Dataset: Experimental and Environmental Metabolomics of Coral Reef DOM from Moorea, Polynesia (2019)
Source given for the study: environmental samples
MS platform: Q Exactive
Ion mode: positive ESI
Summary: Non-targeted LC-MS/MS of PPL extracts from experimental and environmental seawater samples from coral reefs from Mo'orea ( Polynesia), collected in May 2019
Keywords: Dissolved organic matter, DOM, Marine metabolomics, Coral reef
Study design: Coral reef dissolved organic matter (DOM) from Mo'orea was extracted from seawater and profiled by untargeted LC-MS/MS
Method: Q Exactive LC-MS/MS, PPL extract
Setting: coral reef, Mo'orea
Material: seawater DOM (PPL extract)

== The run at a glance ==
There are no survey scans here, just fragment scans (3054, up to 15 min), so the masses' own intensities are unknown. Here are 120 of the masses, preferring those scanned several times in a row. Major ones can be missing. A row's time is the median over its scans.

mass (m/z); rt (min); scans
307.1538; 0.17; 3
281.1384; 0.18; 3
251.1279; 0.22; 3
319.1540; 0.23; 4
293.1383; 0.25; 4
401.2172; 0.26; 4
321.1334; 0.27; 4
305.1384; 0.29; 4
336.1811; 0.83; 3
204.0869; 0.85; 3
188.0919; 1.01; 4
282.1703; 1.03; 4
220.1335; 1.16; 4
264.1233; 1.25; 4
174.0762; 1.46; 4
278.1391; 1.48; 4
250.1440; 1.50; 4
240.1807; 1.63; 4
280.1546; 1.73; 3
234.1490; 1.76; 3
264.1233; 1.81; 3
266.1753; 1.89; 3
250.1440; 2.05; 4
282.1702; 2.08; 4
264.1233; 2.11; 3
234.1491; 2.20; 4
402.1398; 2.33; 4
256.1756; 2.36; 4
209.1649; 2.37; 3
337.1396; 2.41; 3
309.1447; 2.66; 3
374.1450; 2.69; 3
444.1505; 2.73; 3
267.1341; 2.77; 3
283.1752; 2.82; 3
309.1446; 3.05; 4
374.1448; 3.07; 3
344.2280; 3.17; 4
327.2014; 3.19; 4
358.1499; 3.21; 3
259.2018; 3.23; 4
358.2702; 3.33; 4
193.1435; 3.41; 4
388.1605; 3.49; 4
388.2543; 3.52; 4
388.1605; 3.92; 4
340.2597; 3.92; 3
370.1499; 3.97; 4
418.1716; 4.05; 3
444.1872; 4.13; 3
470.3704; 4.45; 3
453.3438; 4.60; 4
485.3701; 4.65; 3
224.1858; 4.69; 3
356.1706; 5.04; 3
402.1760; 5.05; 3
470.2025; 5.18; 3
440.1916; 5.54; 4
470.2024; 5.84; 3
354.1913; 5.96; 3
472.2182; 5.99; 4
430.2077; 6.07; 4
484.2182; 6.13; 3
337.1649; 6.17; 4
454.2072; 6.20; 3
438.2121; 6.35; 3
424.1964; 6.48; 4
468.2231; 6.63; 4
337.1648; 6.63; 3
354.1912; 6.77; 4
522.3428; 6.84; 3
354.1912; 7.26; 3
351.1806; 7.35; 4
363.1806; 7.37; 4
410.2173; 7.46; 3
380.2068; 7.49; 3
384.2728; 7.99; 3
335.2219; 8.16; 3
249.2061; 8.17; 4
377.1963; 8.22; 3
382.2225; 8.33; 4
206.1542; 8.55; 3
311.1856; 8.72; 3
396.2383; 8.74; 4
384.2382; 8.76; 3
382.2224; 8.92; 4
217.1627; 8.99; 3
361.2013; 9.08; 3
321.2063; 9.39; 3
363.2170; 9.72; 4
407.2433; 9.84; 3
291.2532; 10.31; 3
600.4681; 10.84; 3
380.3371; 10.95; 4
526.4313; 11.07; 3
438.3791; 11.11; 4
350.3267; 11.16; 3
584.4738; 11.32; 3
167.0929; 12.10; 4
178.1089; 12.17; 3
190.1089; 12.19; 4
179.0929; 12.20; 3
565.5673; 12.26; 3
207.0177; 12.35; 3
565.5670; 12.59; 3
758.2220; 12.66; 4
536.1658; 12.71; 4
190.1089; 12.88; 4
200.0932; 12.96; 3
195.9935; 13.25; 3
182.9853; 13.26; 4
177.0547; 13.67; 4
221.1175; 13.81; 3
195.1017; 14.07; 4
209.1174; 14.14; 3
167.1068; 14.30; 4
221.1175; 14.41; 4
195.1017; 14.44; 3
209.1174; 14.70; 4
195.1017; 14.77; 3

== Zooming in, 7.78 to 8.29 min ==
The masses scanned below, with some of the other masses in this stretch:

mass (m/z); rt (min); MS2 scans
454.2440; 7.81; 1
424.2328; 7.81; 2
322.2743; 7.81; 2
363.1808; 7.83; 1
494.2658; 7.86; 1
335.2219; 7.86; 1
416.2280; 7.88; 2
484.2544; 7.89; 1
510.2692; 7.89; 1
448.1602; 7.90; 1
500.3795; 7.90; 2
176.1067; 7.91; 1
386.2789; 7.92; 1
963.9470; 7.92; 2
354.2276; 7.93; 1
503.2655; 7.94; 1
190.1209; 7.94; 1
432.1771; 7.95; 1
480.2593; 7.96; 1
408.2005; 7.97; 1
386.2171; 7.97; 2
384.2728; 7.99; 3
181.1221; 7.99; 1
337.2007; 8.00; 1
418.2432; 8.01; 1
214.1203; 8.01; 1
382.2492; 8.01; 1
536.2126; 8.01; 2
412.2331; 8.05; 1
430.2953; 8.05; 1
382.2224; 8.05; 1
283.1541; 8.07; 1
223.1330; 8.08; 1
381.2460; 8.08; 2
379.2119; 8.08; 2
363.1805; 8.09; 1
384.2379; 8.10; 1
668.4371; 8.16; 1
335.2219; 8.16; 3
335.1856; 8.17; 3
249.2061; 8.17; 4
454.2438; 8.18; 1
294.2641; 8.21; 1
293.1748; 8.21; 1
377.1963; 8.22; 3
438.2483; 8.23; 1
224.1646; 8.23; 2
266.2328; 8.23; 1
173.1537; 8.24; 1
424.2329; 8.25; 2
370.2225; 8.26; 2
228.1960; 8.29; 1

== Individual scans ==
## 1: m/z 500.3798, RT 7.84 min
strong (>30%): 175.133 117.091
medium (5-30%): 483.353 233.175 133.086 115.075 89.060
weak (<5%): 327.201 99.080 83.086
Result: Likely PPG (8), CC(O)COC(C)COC(C)COC(C)COC(C)COC(C)COC(C)COC(C)CO (C24H50O9, [M+NH4]+). Confidence 0.74. Likely class: Organooxygen compounds.
Possible structures for C24H50O9 [M+NH4]+ (probability):
- PPG (8), CC(O)COC(C)COC(C)COC(C)COC(C)COC(C)COC(C)COC(C)CO (0.74)
- OCCCOCCCOCCCOCCCOCCCOCCCOCCCOCCCO (0.05)
- CC(O)COC(C)COC(C)COC(C)COCC(C)OCC(C)OCC(C)OCC(C)O (0.04)
- something else (0.17)
Peaks:
- m/z 483.353 C24H51O9+ (loss of NH3)
- m/z 327.201 C14H31O8+
- m/z 233.175 C12H25O4+
- m/z 175.133 C9H19O3+
- m/z 133.086 C6H13O3+
- m/z 117.091 C6H13O2+
- m/z 115.075 C6H11O2+
- m/z 99.080 C6H11O+
- m/z 89.060 C4H9O2+ from *COC(C)CO
- m/z 83.086 C6H11+

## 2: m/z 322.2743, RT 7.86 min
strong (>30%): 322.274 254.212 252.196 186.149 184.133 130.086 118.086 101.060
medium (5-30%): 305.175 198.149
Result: Ion C20H36NO2+, likely [M+H]+ of C20H35NO2; structure open. Confidence 0.88.
Peaks:
- m/z 322.274 C20H36NO2+ precursor
- m/z 254.212 C15H28NO2+ (loss of C5H8)
- m/z 252.196 C15H26NO2+ (loss of C5H10)
- m/z 198.149 C11H20NO2+
- m/z 186.149 C10H20NO2+
- m/z 184.133 C10H18NO2+
- m/z 130.086 C6H12NO2+
- m/z 118.086 C5H12NO2+
- m/z 101.060 C5H9O2+

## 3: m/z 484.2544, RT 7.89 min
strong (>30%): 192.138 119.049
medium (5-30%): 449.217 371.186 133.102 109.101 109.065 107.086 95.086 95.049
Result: Ion formula C24H38NO9+; adduct and structure open. Confidence 0.97.
Peaks:
- m/z 449.217 C24H33O8+ (loss of H2O + NH3)
- m/z 371.186 C22H27O5+
- m/z 192.138 C12H18NO+
- m/z 133.102 C10H13+
- m/z 119.049 C8H7O+
- m/z 109.101 C8H13+
- m/z 109.065 C7H9O+
- m/z 107.086 C8H11+
- m/z 95.086 C7H11+
- m/z 95.049 C6H7O+

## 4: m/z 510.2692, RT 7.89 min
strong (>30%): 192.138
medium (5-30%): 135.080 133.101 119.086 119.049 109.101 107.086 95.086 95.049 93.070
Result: Tentative composition C26H40NO9+. Confidence 0.56.
Peaks:
- m/z 192.138 C12H18NO+
- m/z 135.080 C9H11O+
- m/z 133.101 C10H13+
- m/z 119.086 C9H11+
- m/z 119.049 C8H7O+
- m/z 109.101 C8H13+
- m/z 107.086 C8H11+
- m/z 95.086 C7H11+
- m/z 95.049 C6H7O+
- m/z 93.070 C7H9+

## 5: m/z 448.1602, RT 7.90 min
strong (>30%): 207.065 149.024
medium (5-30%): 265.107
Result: Ion C22H26NO9+, likely [M+NH4]+ of C22H22O9; structure open. Confidence 0.99.
Peaks:
- m/z 265.107 C14H17O5+
- m/z 207.065 C11H11O4+
- m/z 149.024 C8H5O3+

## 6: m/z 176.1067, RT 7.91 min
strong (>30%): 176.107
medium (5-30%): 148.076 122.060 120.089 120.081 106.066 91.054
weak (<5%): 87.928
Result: Tentative composition C11H14NO+. Confidence 0.67.
Possible structures for C11H15NO2 [M+H-H2O]+ (probability):
- Butyl 4-aminobenzoate, CCCCOC(=O)c1ccc(N)cc1 (0.29)
- something else (0.71)
Peaks:
- m/z 176.107 C11H14NO+ precursor
- m/z 148.076 C9H10NO+ (loss of C2H4)
- m/z 122.060 C7H8NO+ (loss of C4H6)
- m/z 120.081 C8H10N+ (loss of C3H4O)
- m/z 106.066 C7H8N+ (loss of C4H6O)
- m/z 91.054 C7H7+ (loss of C4H7NO)

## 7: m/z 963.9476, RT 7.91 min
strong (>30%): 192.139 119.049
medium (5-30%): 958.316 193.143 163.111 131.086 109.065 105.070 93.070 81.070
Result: Fragments with one fitting formula: 131.086 C10H11+, 109.065 C7H9O+, 105.070 C8H9+, 93.070 C7H9+, 81.070 C6H9+. No formula scored well. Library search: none.

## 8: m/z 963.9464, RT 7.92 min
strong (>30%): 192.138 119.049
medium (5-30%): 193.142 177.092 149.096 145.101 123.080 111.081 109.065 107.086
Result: Fragments with one fitting formula: 149.096 C10H13O+, 145.101 C11H13+, 111.081 C7H11O+, 109.065 C7H9O+, 107.086 C8H11+. No formula scored well. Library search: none.

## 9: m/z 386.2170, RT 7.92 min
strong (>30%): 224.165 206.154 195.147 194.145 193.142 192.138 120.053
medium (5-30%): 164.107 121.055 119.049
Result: Ion formula C19H32NO7+; adduct and structure open. A better scan would help confirm this.

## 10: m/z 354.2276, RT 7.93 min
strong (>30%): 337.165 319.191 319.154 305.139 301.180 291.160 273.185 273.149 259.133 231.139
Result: Ion C19H32NO5+, likely [M+NH4]+ of C19H28O5; structure open. Confidence 0.98.
Peaks:
- m/z 319.191 C19H27O4+ (loss of H2O + NH3)
- m/z 301.180 C19H25O3+ (loss of 2 H2O + NH3)
- m/z 291.160 C17H23O4+
- m/z 273.185 C18H25O2+
- m/z 273.149 C17H21O3+
- m/z 259.133 C16H19O3+

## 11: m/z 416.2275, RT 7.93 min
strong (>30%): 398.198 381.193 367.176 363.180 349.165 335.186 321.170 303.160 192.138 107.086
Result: Ion formula C20H34NO8+; adduct and structure open. Confidence 0.99.
Peaks:
- m/z 367.176 C19H27O7+
- m/z 363.180 C20H27O6+ (loss of 2 H2O + NH3)
- m/z 349.165 C19H25O6+
- m/z 335.186 C19H27O5+
- m/z 321.170 C18H25O5+
- m/z 303.160 C18H23O4+
- m/z 192.138 C12H18NO+
- m/z 107.086 C8H11+

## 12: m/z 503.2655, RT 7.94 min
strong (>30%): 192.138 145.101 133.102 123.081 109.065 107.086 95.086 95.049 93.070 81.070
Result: Fragments with one fitting formula: 145.101 C11H13+, 133.102 C10H13+, 123.081 C8H11O+, 109.065 C7H9O+, 107.086 C8H11+, 95.086 C7H11+, 95.049 C6H7O+, 93.070 C7H9+, 81.070 C6H9+. Ranked ion formulas (unconfirmed): C29H35N4O4+, score 0.26. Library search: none.

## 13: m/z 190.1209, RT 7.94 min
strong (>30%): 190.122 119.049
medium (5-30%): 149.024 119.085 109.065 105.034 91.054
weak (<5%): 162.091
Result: Fragments with one fitting formula: 119.085 C9H11+, 109.065 C7H9O+, 91.054 C7H7+. No formula scored well. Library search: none.

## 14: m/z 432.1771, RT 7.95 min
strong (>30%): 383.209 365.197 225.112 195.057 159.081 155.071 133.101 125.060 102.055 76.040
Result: Ranked ion formulas (unconfirmed): C21H26N3O7+, score 0.50; C19H31NO8P+, score 0.10. Top candidate: [M+H]+ of C21H25N3O7. Assuming C21H26N3O7+: fragment formulas: 225.112 C12H17O4+, 159.081 C11H11O+, 155.071 C8H11O3+, 133.101 C10H13+, 125.060 C7H9O2+, 102.055 C4H8NO2+, 76.040 C2H6NO2+. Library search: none.

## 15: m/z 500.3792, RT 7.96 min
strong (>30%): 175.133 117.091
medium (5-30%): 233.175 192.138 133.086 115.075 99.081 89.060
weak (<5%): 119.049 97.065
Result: Likely PPG (8), CC(O)COC(C)COC(C)COC(C)COC(C)COC(C)COC(C)COC(C)CO (C24H50O9, [M+NH4]+). Confidence 0.74. Likely class: Organooxygen compounds.
Possible structures for C24H50O9 [M+NH4]+ (probability):
- PPG (8), CC(O)COC(C)COC(C)COC(C)COC(C)COC(C)COC(C)COC(C)CO (0.74)
- OCCCOCCCOCCCOCCCOCCCOCCCOCCCOCCCO (0.05)
- CC(O)COC(C)COC(C)COC(C)COCC(C)OCC(C)OCC(C)OCC(C)O (0.04)
- something else (0.17)
Peaks:
- m/z 233.175 C12H25O4+
- m/z 192.138 C12H18NO+
- m/z 175.133 C9H19O3+
- m/z 133.086 C6H13O3+
- m/z 119.049 C8H7O+
- m/z 117.091 C6H13O2+
- m/z 115.075 C6H11O2+
- m/z 99.081 C6H11O+
- m/z 97.065 C6H9O+
- m/z 89.060 C4H9O2+ from *COC(C)CO

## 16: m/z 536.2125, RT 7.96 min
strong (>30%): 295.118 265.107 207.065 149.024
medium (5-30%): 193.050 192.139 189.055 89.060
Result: Ion C26H34NO11+, likely [M+NH4]+ of C26H30O11; structure open. Confidence 0.99.
Peaks:
- m/z 295.118 C15H19O6+
- m/z 265.107 C14H17O5+
- m/z 207.065 C11H11O4+
- m/z 193.050 C10H9O4+
- m/z 192.139 C12H18NO+
- m/z 189.055 C11H9O3+
- m/z 149.024 C8H5O3+
- m/z 89.060 C4H9O2+

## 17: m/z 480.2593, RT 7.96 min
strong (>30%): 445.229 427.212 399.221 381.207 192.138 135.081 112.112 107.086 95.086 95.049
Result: Ion formula C25H38NO8+; adduct and structure open. Confidence 0.99.
Peaks:
- m/z 427.212 C25H31O6+ (loss of 2 H2O + NH3)
- m/z 381.207 C24H29O4+
- m/z 192.138 C12H18NO+
- m/z 135.081 C9H11O+
- m/z 107.086 C8H11+
- m/z 95.086 C7H11+
- m/z 95.049 C6H7O+

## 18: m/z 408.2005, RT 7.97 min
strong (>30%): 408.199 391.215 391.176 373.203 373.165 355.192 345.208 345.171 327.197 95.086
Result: Losses from the precursor: H2O + NH3 to 373.165. Fragments with one fitting formula: 95.086 C7H11+. No formula scored well. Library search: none.

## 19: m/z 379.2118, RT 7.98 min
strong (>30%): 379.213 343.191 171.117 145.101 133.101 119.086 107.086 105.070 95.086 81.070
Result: Ion C21H31O6+, likely [M+H]+ of C21H30O6; structure open. Confidence 0.85.
Peaks:
- m/z 379.213 C21H31O6+ precursor
- m/z 343.191 C21H27O4+ (loss of 2 H2O)
- m/z 171.117 C13H15+
- m/z 145.101 C11H13+
- m/z 133.101 C10H13+
- m/z 119.086 C9H11+
- m/z 107.086 C8H11+
- m/z 105.070 C8H9+
- m/z 95.086 C7H11+
- m/z 81.070 C6H9+

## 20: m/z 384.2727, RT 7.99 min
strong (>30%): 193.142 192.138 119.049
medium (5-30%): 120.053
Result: Tentative composition C24H35N2O2+. The selected precursor is its M+1 isotope peak. Confidence 0.60.

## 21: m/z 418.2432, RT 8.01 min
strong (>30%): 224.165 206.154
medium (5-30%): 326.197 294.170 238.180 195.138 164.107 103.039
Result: Tentative composition C20H36NO8+. Confidence 0.74.
Peaks:
- m/z 326.197 C17H28NO5+ (loss of C3H8O3)
- m/z 238.180 C14H24NO2+
- m/z 224.165 C13H22NO2+
- m/z 206.154 C13H20NO+
- m/z 195.138 C12H19O2+
- m/z 164.107 C10H14NO+
- m/z 103.039 C4H7O3+

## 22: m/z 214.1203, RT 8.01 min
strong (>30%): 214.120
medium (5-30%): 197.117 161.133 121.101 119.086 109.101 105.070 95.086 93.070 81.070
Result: Tentative composition C12H17NNaO+. Confidence 0.80.
Peaks:
- m/z 214.120 C12H17NNaO+ precursor
- m/z 197.117 C12H16NNa+•
- m/z 161.133 C12H17+ (loss of NNaO)
- m/z 121.101 C9H13+ (loss of C3H4NNaO)
- m/z 119.086 C9H11+ (loss of C3H6NNaO)
- m/z 109.101 C8H13+
- m/z 105.070 C8H9+
- m/z 95.086 C7H11+
- m/z 93.070 C7H9+
- m/z 81.070 C6H9+

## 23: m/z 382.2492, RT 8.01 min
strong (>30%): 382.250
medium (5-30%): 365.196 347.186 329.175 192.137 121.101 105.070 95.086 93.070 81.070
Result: Fragments with one fitting formula: 121.101 C9H13+, 105.070 C8H9+, 95.086 C7H11+, 93.070 C7H9+, 81.070 C6H9+. No formula scored well. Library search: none.

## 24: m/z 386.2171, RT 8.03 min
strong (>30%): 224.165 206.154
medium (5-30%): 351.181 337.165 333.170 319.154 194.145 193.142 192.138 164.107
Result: Ion C19H32NO7+, likely [M+H]+ of C19H31NO7; structure open. A better scan would help confirm this. Confidence 0.84.
Peaks:
- m/z 351.181 C19H27O6+ (loss of H2O + NH3)
- m/z 337.165 C18H25O6+
- m/z 333.170 C19H25O5+ (loss of 2 H2O + NH3)
- m/z 319.154 C18H23O5+
- m/z 224.165 C13H22NO2+
- m/z 206.154 C13H20NO+
- m/z 192.138 C12H18NO+
- m/z 164.107 C10H14NO+

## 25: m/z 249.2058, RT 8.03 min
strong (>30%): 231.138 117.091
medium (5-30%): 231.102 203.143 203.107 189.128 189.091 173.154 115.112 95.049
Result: Ion C13H29O4+, likely [M+H]+ of C13H28O4; structure open.

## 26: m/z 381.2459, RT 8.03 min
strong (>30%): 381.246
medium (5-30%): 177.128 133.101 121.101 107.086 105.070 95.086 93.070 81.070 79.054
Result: Ranked ion formulas (unconfirmed): C22H37O3S+, score 0.54. Assuming C22H37O3S+: fragment formulas: 177.128 C12H17O+, 133.101 C10H13+, 121.101 C9H13+, 107.086 C8H11+, 105.070 C8H9+, 95.086 C7H11+, 93.070 C7H9+, 81.070 C6H9+, 79.054 C6H7+. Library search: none.

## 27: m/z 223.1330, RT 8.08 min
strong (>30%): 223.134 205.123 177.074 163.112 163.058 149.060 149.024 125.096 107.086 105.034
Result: Ion C13H19O3+, likely [M+H]+ of C13H18O3; structure open. Confidence 0.78.
Peaks:
- m/z 223.134 C13H19O3+ precursor
- m/z 205.123 C13H17O2+ (loss of H2O)
- m/z 163.112 C11H15O+ (loss of C2H4O2)
- m/z 149.060 C9H9O2+ (loss of C4H10O)
- m/z 125.096 C8H13O+ (loss of C5H6O2)
- m/z 107.086 C8H11+
- m/z 105.034 C7H5O+

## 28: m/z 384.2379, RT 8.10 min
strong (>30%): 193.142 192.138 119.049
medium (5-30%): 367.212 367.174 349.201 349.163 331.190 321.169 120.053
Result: Ion formula C20H34NO6+; adduct and structure open. A better scan would help confirm this. Confidence 0.95.
Peaks:
- m/z 367.212 C20H31O6+ (loss of NH3)
- m/z 349.201 C20H29O5+ (loss of H2O + NH3)
- m/z 331.190 C20H27O4+ (loss of 2 H2O + NH3)
- m/z 321.169 C18H25O5+
- m/z 192.138 C12H18NO+
- m/z 119.049 C8H7O+

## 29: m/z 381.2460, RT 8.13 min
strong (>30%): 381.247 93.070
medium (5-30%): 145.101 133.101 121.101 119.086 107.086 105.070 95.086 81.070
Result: Fragments with one fitting formula: 145.101 C11H13+, 133.101 C10H13+, 121.101 C9H13+, 119.086 C9H11+, 107.086 C8H11+, 105.070 C8H9+, 95.086 C7H11+, 93.070 C7H9+, 81.070 C6H9+. Ranked ion formulas (unconfirmed): C22H37O3S+, score 0.37. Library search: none.

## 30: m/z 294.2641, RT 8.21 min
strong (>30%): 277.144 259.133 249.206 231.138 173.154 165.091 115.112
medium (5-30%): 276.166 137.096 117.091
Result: Ion C15H36NO4+, likely [M+NH4]+ of C15H32O4; structure open. Much of the strong signal is not assigned to this ion.

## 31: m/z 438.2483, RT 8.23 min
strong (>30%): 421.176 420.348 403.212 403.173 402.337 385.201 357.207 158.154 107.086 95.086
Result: Ion formula C23H36NO7+; adduct and structure open. Confidence 0.99.
Peaks:
- m/z 403.212 C23H31O6+ (loss of H2O + NH3)
- m/z 385.201 C23H29O5+ (loss of 2 H2O + NH3)
- m/z 357.207 C22H29O4+
- m/z 158.154 C9H20NO+
- m/z 107.086 C8H11+
- m/z 95.086 C7H11+

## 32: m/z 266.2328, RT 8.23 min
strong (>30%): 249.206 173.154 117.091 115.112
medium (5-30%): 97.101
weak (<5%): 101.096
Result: This mass peaks at the same time as that of scan 25, and together they fit one molecule, C13H28O4, as [M+H]+ there and [M+NH4]+ here. Likely Tri(propylene glycol) butyl ether, CCCCOCC(C)OCC(C)OCC(C)O (C13H28O4, [M+NH4]+). Confidence 0.71. Likely class: Organooxygen compounds.
Possible structures for C13H28O4 [M+NH4]+ (probability):
- Tri(propylene glycol) butyl ether, CCCCOCC(C)OCC(C)OCC(C)O (0.71)
- 3-[3-(3-butoxypropoxy)propoxy]propan-1-ol, CCCCOCCCOCCCOCCCO (0.08)
- something else (0.21)
Peaks:
- m/z 249.206 C13H29O4+ (loss of NH3)
- m/z 173.154 C10H21O2+ from *C(C)COC(C)COCCCC
- m/z 117.091 C6H13O2+ from *CC(C)OCC(C)O
- m/z 115.112 C7H15O+ from *C(C)COCCCC
- m/z 101.096 C6H13O+
- m/z 97.101 C7H13+

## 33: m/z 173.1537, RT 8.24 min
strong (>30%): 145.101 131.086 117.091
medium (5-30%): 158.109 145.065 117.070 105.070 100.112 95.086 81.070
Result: Ion C10H21O2+, likely [M+H]+ of C10H20O2; structure open.

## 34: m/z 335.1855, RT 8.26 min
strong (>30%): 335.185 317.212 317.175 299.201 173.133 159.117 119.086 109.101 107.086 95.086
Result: Ion formula C19H27O5+; adduct and structure open. Confidence 1.00.
Peaks:
- m/z 335.185 C19H27O5+ precursor
- m/z 317.175 C19H25O4+ (loss of H2O)
- m/z 173.133 C13H17+
- m/z 159.117 C12H15+
- m/z 119.086 C9H11+
- m/z 109.101 C8H13+
- m/z 107.086 C8H11+
- m/z 95.086 C7H11+

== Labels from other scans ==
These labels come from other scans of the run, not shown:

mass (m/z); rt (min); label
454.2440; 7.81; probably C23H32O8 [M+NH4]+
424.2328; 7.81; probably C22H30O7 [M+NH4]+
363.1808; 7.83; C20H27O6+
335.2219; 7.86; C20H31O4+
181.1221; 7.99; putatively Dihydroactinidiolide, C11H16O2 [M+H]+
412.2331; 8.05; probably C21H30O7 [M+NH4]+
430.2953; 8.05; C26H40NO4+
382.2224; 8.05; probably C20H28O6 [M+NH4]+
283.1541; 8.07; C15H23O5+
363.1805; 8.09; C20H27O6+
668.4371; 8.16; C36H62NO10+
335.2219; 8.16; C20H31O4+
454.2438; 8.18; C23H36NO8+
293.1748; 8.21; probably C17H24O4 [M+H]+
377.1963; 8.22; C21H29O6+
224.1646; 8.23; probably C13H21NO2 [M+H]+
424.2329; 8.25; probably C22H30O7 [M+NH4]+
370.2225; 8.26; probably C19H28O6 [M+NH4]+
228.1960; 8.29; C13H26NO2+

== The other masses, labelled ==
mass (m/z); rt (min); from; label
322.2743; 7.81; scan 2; probably C20H35NO2 [M+H]+
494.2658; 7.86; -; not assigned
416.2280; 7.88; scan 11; C20H34NO8+
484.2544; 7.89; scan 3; C24H38NO9+
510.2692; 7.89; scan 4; tentatively C26H40NO9+
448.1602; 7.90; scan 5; probably C22H22O9 [M+NH4]+
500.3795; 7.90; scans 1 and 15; likely PPG (8), C24H50O9 [M+NH4]+, usually a lab contaminant
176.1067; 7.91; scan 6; tentatively C11H14NO+
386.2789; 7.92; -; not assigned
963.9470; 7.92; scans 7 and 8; not assigned
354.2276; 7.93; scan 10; probably C19H28O5 [M+NH4]+
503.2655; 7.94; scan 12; not assigned
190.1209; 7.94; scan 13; not assigned
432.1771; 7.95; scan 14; not assigned
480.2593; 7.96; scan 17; C25H38NO8+
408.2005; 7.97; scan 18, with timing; probably [M+Na]+ of the molecule that gives 386.2171 (C19H31NO7)
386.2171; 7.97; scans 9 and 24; probably C19H31NO7 [M+H]+
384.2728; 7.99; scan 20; perhaps an isotope peak of C24H35N2O2+
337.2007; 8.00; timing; probably [M+H]+ of the molecule that gives 354.2276 (C19H28O5)
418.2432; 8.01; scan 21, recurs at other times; tentatively C20H36NO8+ (perhaps background, or a peak's tail)
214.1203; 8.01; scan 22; tentatively C12H17NNaO+
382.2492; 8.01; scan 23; not assigned
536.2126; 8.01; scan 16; probably C26H30O11 [M+NH4]+
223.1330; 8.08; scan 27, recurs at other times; probably C13H18O3 [M+H]+ (perhaps background, or a peak's tail)
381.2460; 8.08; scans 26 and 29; not assigned
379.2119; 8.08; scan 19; probably C21H30O6 [M+H]+
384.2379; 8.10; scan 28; probably C20H34NO6+
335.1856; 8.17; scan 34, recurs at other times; C19H27O5+ (perhaps background, or a peak's tail)
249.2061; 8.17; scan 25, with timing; probably [M+H]+ of the molecule that gives 266.2328 (likely Tri(propylene glycol) butyl ether), usually a lab contaminant
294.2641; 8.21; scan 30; probably C15H32O4 [M+NH4]+ (the spectrum may be mixed)
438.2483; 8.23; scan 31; C23H36NO7+
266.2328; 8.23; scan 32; likely Tri(propylene glycol) butyl ether, C13H28O4 [M+NH4]+, usually a lab contaminant
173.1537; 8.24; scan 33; probably C10H20O2 [M+H]+

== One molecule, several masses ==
- At 7.93 min, 2 masses probably come from one molecule, C19H28O5: 354.2276 [M+NH4]+ and 337.2007 [M+H]+.
- At 7.97 min, 2 masses probably come from one molecule, C19H31NO7: 386.2171 [M+H]+ and 408.2005 [M+Na]+.
- At 8.23 min, 2 masses probably come from one molecule, likely Tri(propylene glycol) butyl ether (C13H28O4), usually a lab contaminant: 266.2328 [M+NH4]+ and 249.2061 [M+H]+.